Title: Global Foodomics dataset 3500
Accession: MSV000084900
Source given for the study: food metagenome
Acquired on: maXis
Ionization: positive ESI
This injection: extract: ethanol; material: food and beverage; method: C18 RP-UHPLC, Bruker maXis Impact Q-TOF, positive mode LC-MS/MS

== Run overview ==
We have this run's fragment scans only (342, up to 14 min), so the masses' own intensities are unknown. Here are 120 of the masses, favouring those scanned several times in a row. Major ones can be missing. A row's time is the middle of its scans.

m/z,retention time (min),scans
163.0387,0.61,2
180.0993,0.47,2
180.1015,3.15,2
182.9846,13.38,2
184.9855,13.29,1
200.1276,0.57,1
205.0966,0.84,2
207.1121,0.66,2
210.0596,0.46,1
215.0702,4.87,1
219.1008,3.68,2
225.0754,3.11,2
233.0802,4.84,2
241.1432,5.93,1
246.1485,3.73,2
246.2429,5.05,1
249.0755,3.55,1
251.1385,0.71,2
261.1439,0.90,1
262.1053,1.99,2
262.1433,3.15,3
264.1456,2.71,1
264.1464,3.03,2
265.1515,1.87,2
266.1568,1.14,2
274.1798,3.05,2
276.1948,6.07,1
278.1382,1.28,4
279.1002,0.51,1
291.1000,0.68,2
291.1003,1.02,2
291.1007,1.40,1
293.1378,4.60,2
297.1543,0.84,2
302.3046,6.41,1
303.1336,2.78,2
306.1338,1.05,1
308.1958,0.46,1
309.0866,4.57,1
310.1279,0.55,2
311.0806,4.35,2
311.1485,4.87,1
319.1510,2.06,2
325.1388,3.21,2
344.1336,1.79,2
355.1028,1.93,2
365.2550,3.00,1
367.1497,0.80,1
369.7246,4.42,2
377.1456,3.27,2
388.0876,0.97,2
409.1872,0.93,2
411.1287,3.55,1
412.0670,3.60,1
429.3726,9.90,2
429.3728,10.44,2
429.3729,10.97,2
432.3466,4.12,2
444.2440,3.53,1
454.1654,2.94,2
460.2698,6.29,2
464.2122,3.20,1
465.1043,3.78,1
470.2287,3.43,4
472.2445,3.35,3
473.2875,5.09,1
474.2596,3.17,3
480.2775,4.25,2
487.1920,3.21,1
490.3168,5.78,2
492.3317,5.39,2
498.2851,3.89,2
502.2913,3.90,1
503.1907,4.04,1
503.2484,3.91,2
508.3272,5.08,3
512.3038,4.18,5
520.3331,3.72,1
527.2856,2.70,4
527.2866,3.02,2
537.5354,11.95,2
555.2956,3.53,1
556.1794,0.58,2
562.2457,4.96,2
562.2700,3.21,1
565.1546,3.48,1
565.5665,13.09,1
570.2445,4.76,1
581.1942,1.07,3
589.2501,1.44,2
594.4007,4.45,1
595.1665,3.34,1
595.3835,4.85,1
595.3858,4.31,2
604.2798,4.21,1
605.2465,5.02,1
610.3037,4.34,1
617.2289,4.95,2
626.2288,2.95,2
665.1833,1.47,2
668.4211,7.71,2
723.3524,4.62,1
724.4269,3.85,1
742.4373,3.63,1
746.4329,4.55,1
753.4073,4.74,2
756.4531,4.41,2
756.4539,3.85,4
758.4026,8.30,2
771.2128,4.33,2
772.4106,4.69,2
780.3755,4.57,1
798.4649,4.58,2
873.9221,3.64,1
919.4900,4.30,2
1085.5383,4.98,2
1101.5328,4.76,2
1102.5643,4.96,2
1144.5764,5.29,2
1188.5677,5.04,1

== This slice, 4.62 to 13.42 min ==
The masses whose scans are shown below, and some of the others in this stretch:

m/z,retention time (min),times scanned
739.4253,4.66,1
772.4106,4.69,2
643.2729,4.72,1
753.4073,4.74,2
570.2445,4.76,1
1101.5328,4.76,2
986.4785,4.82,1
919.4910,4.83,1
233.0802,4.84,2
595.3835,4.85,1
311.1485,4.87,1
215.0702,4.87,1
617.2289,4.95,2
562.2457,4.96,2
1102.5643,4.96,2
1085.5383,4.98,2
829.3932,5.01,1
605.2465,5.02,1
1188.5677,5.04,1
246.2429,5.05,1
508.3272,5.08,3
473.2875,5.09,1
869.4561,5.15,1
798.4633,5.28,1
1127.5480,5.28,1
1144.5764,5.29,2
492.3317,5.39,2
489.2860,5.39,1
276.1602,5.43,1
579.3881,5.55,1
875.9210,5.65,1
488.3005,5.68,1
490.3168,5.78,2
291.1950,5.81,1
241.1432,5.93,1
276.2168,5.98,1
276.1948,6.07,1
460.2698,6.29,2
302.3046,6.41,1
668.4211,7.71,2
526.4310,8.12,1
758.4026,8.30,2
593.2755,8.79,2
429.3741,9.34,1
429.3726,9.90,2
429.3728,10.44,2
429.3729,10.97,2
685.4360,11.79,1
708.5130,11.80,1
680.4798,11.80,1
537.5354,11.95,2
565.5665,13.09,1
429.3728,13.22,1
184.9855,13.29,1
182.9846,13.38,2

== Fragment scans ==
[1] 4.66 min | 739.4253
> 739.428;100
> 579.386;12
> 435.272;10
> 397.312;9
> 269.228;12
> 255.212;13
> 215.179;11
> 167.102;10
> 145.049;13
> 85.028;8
Low-mass fragments fit 85.028 C4H5O2+. No formula scored well. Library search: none.

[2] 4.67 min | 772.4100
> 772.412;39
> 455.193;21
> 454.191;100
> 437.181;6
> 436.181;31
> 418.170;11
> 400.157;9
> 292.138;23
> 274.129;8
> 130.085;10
No formula scored well. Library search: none.

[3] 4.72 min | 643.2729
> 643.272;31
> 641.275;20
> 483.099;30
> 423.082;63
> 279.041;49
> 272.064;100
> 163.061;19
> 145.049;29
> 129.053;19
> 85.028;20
Low-mass fragments fit 85.028 C4H5O2+. No formula scored well. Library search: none.

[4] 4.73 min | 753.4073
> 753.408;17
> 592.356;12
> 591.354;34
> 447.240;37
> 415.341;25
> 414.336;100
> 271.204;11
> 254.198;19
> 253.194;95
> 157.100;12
Likely formula C39H60O14 ([M+H]+, ion C39H61O14+).

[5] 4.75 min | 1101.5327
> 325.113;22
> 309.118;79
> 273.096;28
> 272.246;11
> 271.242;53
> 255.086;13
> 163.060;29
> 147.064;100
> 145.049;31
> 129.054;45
Likely formula C50H84O26 ([M+H]+, ion C50H85O26+). (p = 0.98). Class: Prenol lipids.
Annotated peaks: 325.113 C12H21O10+; 309.118 C12H21O9+; 273.096 C12H17O7+; 271.242 C20H31+; 255.086 C12H15O6+; 163.060 C6H11O5+; 147.064 C6H11O4+; 145.049 C6H9O4+; 129.054 C6H9O3+
Possible structures for C50H84O26 [M+H]+ (probability): C=CC(C)(CCC=C(C)CCC=C(C)CCC=C(C)COC1OC(COC2OC(C)C(O)C(O)C2O)C(O)C(O)C1OC1OC(CO)C(O)C(O)C1O)OC1OC(CO)C(O)C(O)C1OC1OC(CO)C(O)C(O)C1O 20%; Capsianoside III, C=CC(C)(CCC=C(C)CCC=C(C)CCC=C(C)COC1OC(CO)C(O)C(O)C1OC1OC(COC2OC(C)C(O)C(O)C2O)C(O)C(O)C1O)OC1OC(CO)C(O)C(O)C1OC1OC(CO)C(O)C(O)C1O 17%; C=CC(C)(CCC=C(C)CCC=C(C)CCC=C(C)COC1OC(COC2OC(C)C(O)C(O)C2O)C(O)C(O)C1OC1OC(CO)C(O)C(O)C1O)OC1OC(CO)C(OC2OC(CO)C(O)C(O)C2O)C(O)C1O 5%; C=CC(C)(CCC=C(C)CCC=C(C)C(O)CC=C(C)COC1OC(COC2OC(C)C(O)C(O)C2O)C(OC2OC(C)C(O)C(O)C2O)C(O)C1O)OC1OC(CO)C(O)C(O)C1OC1OC(CO)C(O)C(O)C1O 4%; other 54%

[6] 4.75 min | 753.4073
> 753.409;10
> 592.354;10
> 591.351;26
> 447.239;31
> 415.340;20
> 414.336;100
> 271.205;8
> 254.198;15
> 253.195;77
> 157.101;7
Likely formula C39H60O14 ([M+H]+, ion C39H61O14+).

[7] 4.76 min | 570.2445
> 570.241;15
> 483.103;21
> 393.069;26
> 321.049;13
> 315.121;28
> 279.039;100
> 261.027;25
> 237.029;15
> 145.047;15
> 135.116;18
Low-mass fragments fit 135.116 C10H15+. No formula scored well. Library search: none.

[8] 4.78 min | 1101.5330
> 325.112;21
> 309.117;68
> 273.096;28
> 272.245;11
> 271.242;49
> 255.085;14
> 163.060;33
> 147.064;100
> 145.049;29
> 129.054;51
Likely formula C50H84O26 ([M+H]+, ion C50H85O26+). (p = 0.98). Class: Prenol lipids.
Annotated peaks: 325.112 C12H21O10+; 309.117 C12H21O9+; 273.096 C12H17O7+; 271.242 C20H31+; 255.085 C12H15O6+; 163.060 C6H11O5+; 147.064 C6H11O4+; 145.049 C6H9O4+; 129.054 C6H9O3+
Possible structures for C50H84O26 [M+H]+ (probability): C=CC(C)(CCC=C(C)CCC=C(C)CCC=C(C)COC1OC(COC2OC(C)C(O)C(O)C2O)C(O)C(O)C1OC1OC(CO)C(O)C(O)C1O)OC1OC(CO)C(O)C(O)C1OC1OC(CO)C(O)C(O)C1O 20%; Capsianoside III, C=CC(C)(CCC=C(C)CCC=C(C)CCC=C(C)COC1OC(CO)C(O)C(O)C1OC1OC(COC2OC(C)C(O)C(O)C2O)C(O)C(O)C1O)OC1OC(CO)C(O)C(O)C1OC1OC(CO)C(O)C(O)C1O 17%; C=CC(C)(CCC=C(C)CCC=C(C)CCC=C(C)COC1OC(COC2OC(C)C(O)C(O)C2O)C(O)C(O)C1OC1OC(CO)C(O)C(O)C1O)OC1OC(CO)C(OC2OC(CO)C(O)C(O)C2O)C(O)C1O 5%; C=CC(C)(CCC=C(C)CCC=C(C)C(O)CC=C(C)COC1OC(COC2OC(C)C(O)C(O)C2O)C(OC2OC(C)C(O)C(O)C2O)C(O)C1O)OC1OC(CO)C(O)C(O)C1OC1OC(CO)C(O)C(O)C1O 4%; other 54%

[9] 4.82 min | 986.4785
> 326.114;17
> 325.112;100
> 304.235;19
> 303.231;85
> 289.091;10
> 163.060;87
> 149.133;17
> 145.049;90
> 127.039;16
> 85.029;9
Low-mass fragments fit 149.133 C11H17+, 127.039 C6H7O3+, 85.029 C4H5O2+. No formula scored well. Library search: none.

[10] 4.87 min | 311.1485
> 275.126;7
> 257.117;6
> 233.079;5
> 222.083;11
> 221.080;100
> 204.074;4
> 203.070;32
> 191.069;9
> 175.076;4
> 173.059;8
Likely formula C16H22O6 ([M+H]+, ion C16H23O6+). (p = 1.00).
Annotated peaks: 275.126 C16H19O4+; 257.117 C16H17O3+; 233.079 C13H13O4+; 221.080 C12H13O4+; 191.069 C11H11O3+

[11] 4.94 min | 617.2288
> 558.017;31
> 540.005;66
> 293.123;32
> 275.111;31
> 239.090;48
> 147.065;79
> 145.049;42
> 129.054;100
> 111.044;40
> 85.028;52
Composition C24H41O18+; not identified further. (p = 0.95).
Annotated peaks: 293.123 C12H21O8+; 275.111 C12H19O7+; 239.090 C12H15O5+; 147.065 C6H11O4+; 145.049 C6H9O4+; 129.054 C6H9O3+; 111.044 C6H7O2+; 85.028 C4H5O2+

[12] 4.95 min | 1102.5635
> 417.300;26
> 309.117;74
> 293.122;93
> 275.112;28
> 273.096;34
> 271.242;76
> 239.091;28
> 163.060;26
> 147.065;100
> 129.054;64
Putatively Capsianoside ii (C50H84O25, [M+NH4]+): C=CC(C)(CCC=C(C)CCC=C(C)CCC=C(C)COC1OC(C)C(O)C(OC2OC(COC3OC(C)C(O)C(O)C3O)C(O)C(O)C2O)C1O)OC1OC(CO)C(O)C(O)C1OC1OC(CO)C(O)C(O)C1O Stereochemistry is not determined. Class: Lipids and lipid-like molecules > Prenol lipids.
Annotated peaks: 417.300 C26H41O4+; 309.117 C12H21O9+; 293.122 C12H21O8+; 275.112 C12H19O7+; 273.096 C12H17O7+; 271.242 C20H31+; 239.091 C12H15O5+; 163.060 C6H11O5+; 147.065 C6H11O4+; 129.054 C6H9O3+

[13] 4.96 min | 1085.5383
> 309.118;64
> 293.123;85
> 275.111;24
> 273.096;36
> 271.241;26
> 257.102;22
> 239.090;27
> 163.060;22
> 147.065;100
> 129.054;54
Comes out with scan 12, and together they fit one molecule, C50H84O25, as [M+NH4]+ there and [M+H]+ here. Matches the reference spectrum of Capsianoside ii. Formula C50H84O25, ion [M+H]+, structure C1(C)OC(OCC2OC(OC3C(O)C(C)OC(OCC(C)=CCCC(C)=CCCC(C)=CCCC(C)(C=C)OC4OC(CO)C(O)C(O)C4OC4OC(CO)C(O)C(O)C4O)C3O)C(O)C(O)C2O)C(O)C(O)C1O. No standard was run, so an isomer is possible. Compound class: Lipids and lipid-like molecules > Prenol lipids.
Annotated peaks: 309.118 C12H21O9+; 293.123 C12H21O8+; 275.111 C12H19O7+; 273.096 C12H17O7+; 271.241 C20H31+; 257.102 C12H17O6+; 239.090 C12H15O5+; 163.060 C6H11O5+; 147.065 C6H11O4+; 129.054 C6H9O3+

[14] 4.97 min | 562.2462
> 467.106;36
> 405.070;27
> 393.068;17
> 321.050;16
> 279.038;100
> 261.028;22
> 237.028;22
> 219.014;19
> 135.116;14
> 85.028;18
Low-mass fragments fit 135.116 C10H15+, 85.028 C4H5O2+. No formula scored well. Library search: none.

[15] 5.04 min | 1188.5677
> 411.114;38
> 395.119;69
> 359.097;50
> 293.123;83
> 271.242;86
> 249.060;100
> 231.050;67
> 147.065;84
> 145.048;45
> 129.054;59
Ion formula probably C53H90NO28+. (p = 0.54). Class: Prenol lipids.
Annotated peaks: 395.119 C15H23O12+; 359.097 C15H19O10+; 293.123 C12H21O8+; 271.242 C20H31+; 249.060 C9H13O8+; 231.050 C9H11O7+; 147.065 C6H11O4+; 145.048 C6H9O4+; 129.054 C6H9O3+

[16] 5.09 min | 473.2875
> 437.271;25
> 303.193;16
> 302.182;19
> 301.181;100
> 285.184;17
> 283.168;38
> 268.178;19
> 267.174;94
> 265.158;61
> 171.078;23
Composition C28H41O6+; not identified further. (p = 0.91). Class: Steroids and steroid derivatives.
Annotated peaks: 303.193 C19H27O3+; 285.184 C19H25O2+; 283.168 C19H23O2+; 267.174 C19H23O+; 265.158 C19H21O+
Possible structures for C28H40O6 [M+H]+ (probability): Dihydrowithaferin A, CC1=C(CO)C(=O)OC(C(C)C2CCC3C4CC5OC56C(O)CCC(=O)C6(C)C4CCC23C)C1 16%; jaborosalactone O, CC1=C(C)C(=O)OC(C(C)C2(O)CCC3C4CC5OC56CCCC(=O)C6(CO)C4CCC32C)C1 4%; other 80%

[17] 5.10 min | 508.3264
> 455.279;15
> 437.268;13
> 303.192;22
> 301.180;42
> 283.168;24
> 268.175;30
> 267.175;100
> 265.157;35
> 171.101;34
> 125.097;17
Composition C28H46NO7+; not identified further. (p = 0.99). Class: Steroids and steroid derivatives.
Annotated peaks: 455.279 C28H39O5+; 437.268 C28H37O4+; 301.180 C19H25O3+; 268.175 C11H26NO6+; 265.157 C19H21O+; 171.101 C9H15O3+; 125.097 C8H13O+

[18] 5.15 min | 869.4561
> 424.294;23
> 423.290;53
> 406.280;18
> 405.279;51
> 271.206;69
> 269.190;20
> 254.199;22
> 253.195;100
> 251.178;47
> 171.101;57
Low-mass fragments fit 171.101 C9H15O3+. No formula scored well. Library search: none.

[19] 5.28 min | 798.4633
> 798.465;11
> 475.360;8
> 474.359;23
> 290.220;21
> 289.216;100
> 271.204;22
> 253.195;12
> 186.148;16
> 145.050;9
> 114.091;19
Likely formula C41H67NO14 ([M+H]+, ion C41H68NO14+). (p = 0.77). Class: Steroids and steroid derivatives.
Annotated peaks: 798.465 C41H68NO14+ precursor; 475.360 C26H51O7+; 289.216 C19H29O2+; 271.204 C19H27O+; 253.195 C19H25+; 186.148 C10H20NO2+; 145.050 C6H9O4+; 114.091 C6H12NO+

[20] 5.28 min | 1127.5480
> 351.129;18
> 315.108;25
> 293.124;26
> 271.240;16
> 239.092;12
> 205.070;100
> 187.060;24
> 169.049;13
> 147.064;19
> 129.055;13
Composition C52H87O26+; not identified further. (p = 0.91). Class: Prenol lipids.
Annotated peaks: 351.129 C14H23O10+; 315.108 C14H19O8+; 271.240 C20H31+; 239.092 C12H15O5+; 205.070 C8H13O6+; 187.060 C8H11O5+; 169.049 C8H9O4+; 147.064 C6H11O4+; 129.055 C6H9O3+

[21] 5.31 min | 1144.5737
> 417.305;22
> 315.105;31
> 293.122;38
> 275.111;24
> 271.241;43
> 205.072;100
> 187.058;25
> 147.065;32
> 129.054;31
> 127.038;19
Ion formula probably C52H90NO26+. This ion alone may not settle the call. (p = 0.89).
Annotated peaks: 315.105 C14H19O8+; 293.122 C12H21O8+; 275.111 C12H19O7+; 271.241 C20H31+; 205.072 C11H11NO3+•; 187.058 C8H11O5+; 147.065 C6H11O4+; 129.054 C6H9O3+; 127.038 C6H7O3+

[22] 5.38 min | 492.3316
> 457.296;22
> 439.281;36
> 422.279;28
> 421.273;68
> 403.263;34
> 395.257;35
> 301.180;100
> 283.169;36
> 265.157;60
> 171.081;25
Likely formula C28H42O6 ([M+NH4]+, ion C28H46NO6+). (p = 0.98). Class: Steroids and steroid derivatives.
Annotated peaks: 457.296 C28H41O5+; 439.281 C28H39O4+; 421.273 C28H37O3+; 403.263 C28H35O2+; 395.257 C26H35O3+; 301.180 C19H25O3+; 265.157 C19H21O+

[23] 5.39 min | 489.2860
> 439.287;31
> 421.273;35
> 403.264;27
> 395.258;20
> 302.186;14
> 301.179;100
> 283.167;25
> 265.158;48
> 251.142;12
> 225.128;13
No formula scored well. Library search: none.

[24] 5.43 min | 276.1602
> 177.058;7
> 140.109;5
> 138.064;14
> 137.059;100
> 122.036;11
Composition C16H22NO3+; not identified further. (p = 0.97). Class: Phenols.
Annotated peaks: 137.059 C8H9O2+; 122.036 C7H6O2+•

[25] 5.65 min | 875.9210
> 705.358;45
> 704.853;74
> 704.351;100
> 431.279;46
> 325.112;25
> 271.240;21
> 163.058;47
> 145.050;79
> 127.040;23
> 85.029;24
Low-mass fragments fit 85.029 C4H5O2+. No formula scored well. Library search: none.

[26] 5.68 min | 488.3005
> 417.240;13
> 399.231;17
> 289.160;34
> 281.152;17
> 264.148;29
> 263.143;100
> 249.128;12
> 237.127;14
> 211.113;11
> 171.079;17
Likely formula C28H38O6 ([M+NH4]+, ion C28H42NO6+). (p = 0.95). Class: Steroids and steroid derivatives.
Annotated peaks: 417.240 C28H33O3+; 399.231 C28H31O2+; 281.152 C19H21O2+; 263.143 C19H19O+; 237.127 C17H17O+; 171.079 C12H11O+
Possible structures for C28H38O6 [M+NH4]+ (probability): Withanone, CC1=C(C)C(=O)OC(C(C)C2(O)CCC3C4C5OC5C5(O)CC=CC(=O)C5(C)C4CCC32C)C1 30%; CC1=C(C)C(=O)OC(C(C)C2(O)CCC3(O)C4CC=C5C(O)C=CC(=O)C5(C)C4CCC23C)C1 9%; Withastramonolide, 12-deoxy, CC1=C(CO)C(=O)OC(C(C)C2CCC3C4C5OC5C5(O)CC=CC(=O)C5(C)C4CCC23C)C1 4%; CC1=C(C)C(=O)OC(C(C)C2(O)CCC3C4C(O)C5OC56CC=CC(=O)C6(C)C4CCC32C)C1 4%; other 53%

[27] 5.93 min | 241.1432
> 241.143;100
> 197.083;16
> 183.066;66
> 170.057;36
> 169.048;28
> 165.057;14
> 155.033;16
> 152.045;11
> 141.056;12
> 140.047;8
Likely formula C13H20O4 ([M+H]+, ion C13H21O4+). (p = 0.98).
Annotated peaks: 241.143 C13H21O4+ precursor; 183.066 C9H11O4+; 170.057 C8H10O4+•; 169.048 C8H9O4+; 155.033 C7H7O4+; 152.045 C8H8O3+•; 140.047 C7H8O3+•
Possible structures for C13H20O4 [M+H]+ (probability): 3,4,5-trimethoxy-2-(2-methylpropyl)phenol, COc1cc(O)c(CC(C)C)c(OC)c1OC 7%; 3,5-dimethoxy-2-methyl-6-pentylpyran-4-one, CCCCCc1oc(C)c(OC)c(=O)c1OC (in silico) 5%; other 88%

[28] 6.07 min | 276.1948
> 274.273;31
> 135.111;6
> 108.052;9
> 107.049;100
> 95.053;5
Composition C17H26NO2+; not identified further. (p = 0.93).
Annotated peaks: 107.049 C7H7O+

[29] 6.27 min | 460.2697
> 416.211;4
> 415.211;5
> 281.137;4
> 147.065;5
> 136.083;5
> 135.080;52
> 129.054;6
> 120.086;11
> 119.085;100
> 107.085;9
Candidate ion formulas, none certain: C26H38NO6+, score 0.58. Under C26H38NO6+: assigned product ions: 415.211 C24H31O6+, 147.065 C6H11O4+, 135.080 C9H11O+, 129.054 C6H9O3+, 119.085 C9H11+, 107.085 C8H11+. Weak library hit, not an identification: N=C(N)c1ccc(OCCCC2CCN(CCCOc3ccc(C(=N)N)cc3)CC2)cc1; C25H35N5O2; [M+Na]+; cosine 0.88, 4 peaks.

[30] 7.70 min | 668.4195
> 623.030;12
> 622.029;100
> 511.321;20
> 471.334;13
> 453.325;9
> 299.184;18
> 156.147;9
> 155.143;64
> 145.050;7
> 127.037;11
Likely formula C32H58O13 ([M+NH4]+, ion C32H62NO13+). Much of the strong signal is not assigned to this ion.

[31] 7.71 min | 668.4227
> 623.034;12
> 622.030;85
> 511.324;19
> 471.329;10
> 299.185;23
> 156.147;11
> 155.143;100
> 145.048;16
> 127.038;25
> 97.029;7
Likely formula C32H58O13 ([M+NH4]+, ion C32H62NO13+). (p = 0.99). Class: Saccharolipids.
Annotated peaks: 471.329 C26H47O7+; 299.185 C16H27O5+; 155.143 C10H19O+; 145.048 C6H9O4+; 127.038 C6H7O3+
Possible structures for C32H58O13 [M+NH4]+ (probability): CCCCCCCCCC(=O)OC1C(OC2(CO)OC(CO)C(O)C2O)OC(CO)C(O)C1OC(=O)CCCCCCCCC (in silico) 8%; CCCCCCCCCC(=O)OCC1(OC2OC(CO)C(O)C(O)C2O)OC(CO)C(O)C1OC(=O)CCCCCCCCC 4%; other 88%

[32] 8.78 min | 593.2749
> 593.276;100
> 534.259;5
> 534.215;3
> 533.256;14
Ion formula probably C35H37N4O5+.

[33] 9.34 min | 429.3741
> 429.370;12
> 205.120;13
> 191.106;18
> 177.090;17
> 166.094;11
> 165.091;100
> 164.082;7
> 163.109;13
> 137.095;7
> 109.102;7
Composition C29H49O2+; not identified further. (p = 0.93). Class: Prenol lipids. This scan alone may not settle the call.
Annotated peaks: 429.370 C29H49O2+ precursor; 191.106 C12H15O2+; 177.090 C11H13O2+; 165.091 C10H13O2+; 137.095 C9H13O+

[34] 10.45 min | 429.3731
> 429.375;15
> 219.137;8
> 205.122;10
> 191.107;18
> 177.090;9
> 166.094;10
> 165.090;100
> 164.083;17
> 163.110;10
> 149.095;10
Likely formula C29H48O2 ([M+H]+, ion C29H49O2+). (p = 0.73). Class: Prenol lipids.
Annotated peaks: 429.375 C29H49O2+ precursor; 219.137 C14H19O2+; 205.122 C13H17O2+; 191.107 C12H15O2+; 177.090 C11H13O2+; 165.090 C10H13O2+; 164.083 C10H12O2+•; 163.110 C11H15O+; 149.095 C10H13O+

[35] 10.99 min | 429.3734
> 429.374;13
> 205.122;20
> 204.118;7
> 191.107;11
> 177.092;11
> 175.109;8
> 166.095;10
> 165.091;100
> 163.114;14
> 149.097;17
Likely formula C29H48O2 ([M+H]+, ion C29H49O2+). (p = 0.78). Class: Prenol lipids. This scan alone may not settle the call.
Annotated peaks: 429.374 C29H49O2+ precursor; 205.122 C13H17O2+; 191.107 C12H15O2+; 165.091 C10H13O2+
Possible structures for C29H48O2 [M+H]+ (probability): Cc1c(C)c2c(c(C)c1O)CCC(C)(C=CCC(C)CCCC(C)CCCC(C)C)O2 17%; Cc1c(C)c2c(c(C)c1O)CCC(C)(CCCC(C)CCCC(C)CCC1CC1C)O2 5%; C=C(C)C(CCC(C)CCCC(C)C)CCC1(C)CCc2c(C)c(O)c(C)c(C)c2O1 4%; CCCCCCCCCCCCCC=CCC1(C)CCc2c(C)c(O)c(C)c(C)c2O1 3%; other 71%

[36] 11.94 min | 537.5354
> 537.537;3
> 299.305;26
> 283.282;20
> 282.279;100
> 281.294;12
Tentatively N-[2-(hexadecanoylamino)ethyl]hexadecanamide, CCCCCCCCCCCCCCCC(=O)NCCNC(=O)CCCCCCCCCCCCCCC or a related isomer (C34H68N2O2, [M+H]+). (p = 0.68). Class: Fatty Acyls.
Annotated peaks: 537.537 C34H69N2O2+ precursor; 299.305 C18H39N2O+; 282.279 C18H36NO+; 281.294 C18H37N2+

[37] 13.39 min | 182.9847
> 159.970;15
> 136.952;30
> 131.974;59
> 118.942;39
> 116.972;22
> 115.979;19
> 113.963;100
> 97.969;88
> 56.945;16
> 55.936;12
Likely inorganic or metal-containing ion. (p = 0.80)

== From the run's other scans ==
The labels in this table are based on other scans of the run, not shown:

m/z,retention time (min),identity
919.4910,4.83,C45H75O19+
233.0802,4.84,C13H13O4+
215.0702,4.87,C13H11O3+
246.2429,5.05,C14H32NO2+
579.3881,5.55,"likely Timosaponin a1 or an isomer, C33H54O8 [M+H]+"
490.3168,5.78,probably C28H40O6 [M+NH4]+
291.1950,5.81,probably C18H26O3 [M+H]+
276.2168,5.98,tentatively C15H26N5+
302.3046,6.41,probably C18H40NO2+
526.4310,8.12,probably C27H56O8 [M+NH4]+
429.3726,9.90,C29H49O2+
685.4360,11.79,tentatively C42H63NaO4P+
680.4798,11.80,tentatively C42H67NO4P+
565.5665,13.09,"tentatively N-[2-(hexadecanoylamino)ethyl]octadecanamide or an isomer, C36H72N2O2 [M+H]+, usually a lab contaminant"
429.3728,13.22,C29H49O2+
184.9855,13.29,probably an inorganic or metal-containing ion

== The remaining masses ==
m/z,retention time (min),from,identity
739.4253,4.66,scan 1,unknown
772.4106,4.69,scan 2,unknown
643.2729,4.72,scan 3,unknown
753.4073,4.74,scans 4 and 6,probably C39H60O14 [M+H]+
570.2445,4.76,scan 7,unknown
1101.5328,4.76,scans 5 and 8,probably C50H84O26 [M+H]+
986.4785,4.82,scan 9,unknown
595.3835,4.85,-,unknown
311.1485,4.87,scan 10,probably C16H22O6 [M+H]+
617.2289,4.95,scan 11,C24H41O18+
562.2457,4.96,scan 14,unknown
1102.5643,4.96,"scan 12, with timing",probably [M+NH4]+ of the molecule that gives 1085.5383 (putatively Capsianoside ii or an isomer)
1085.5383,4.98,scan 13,"putatively Capsianoside ii or an isomer, C50H84O25 [M+H]+"
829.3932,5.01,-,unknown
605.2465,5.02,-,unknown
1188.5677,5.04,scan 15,tentatively C53H90NO28+
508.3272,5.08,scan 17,C28H46NO7+
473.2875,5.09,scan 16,C28H41O6+
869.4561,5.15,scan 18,unknown
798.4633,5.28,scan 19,probably C41H67NO14 [M+H]+
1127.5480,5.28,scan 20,C52H87O26+
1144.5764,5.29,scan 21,tentatively C52H90NO26+
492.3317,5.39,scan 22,probably C28H42O6 [M+NH4]+
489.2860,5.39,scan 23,unknown
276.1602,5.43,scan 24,C16H22NO3+
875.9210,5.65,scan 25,unknown
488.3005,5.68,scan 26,probably C28H38O6 [M+NH4]+
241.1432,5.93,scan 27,probably C13H20O4 [M+H]+
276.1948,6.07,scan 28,C17H26NO2+
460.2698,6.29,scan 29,unknown
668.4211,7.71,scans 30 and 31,probably C32H58O13 [M+NH4]+ (the spectrum may be mixed)
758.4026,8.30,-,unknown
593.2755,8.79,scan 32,tentatively C35H37N4O5+
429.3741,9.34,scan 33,probably C29H49O2+
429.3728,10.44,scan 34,probably C29H48O2 [M+H]+
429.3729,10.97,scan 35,probably C29H48O2 [M+H]+
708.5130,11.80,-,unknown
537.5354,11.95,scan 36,"tentatively N-[2-(hexadecanoylamino)ethyl]hexadecanamide or an isomer, C34H68N2O2 [M+H]+, usually a lab contaminant"
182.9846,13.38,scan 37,probably an inorganic or metal-containing ion

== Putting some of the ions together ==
- At 4.98 min, 2 masses probably come from one molecule, putatively Capsianoside ii or an isomer (C50H84O25): 1085.5383 [M+H]+ and 1102.5643 [M+NH4]+.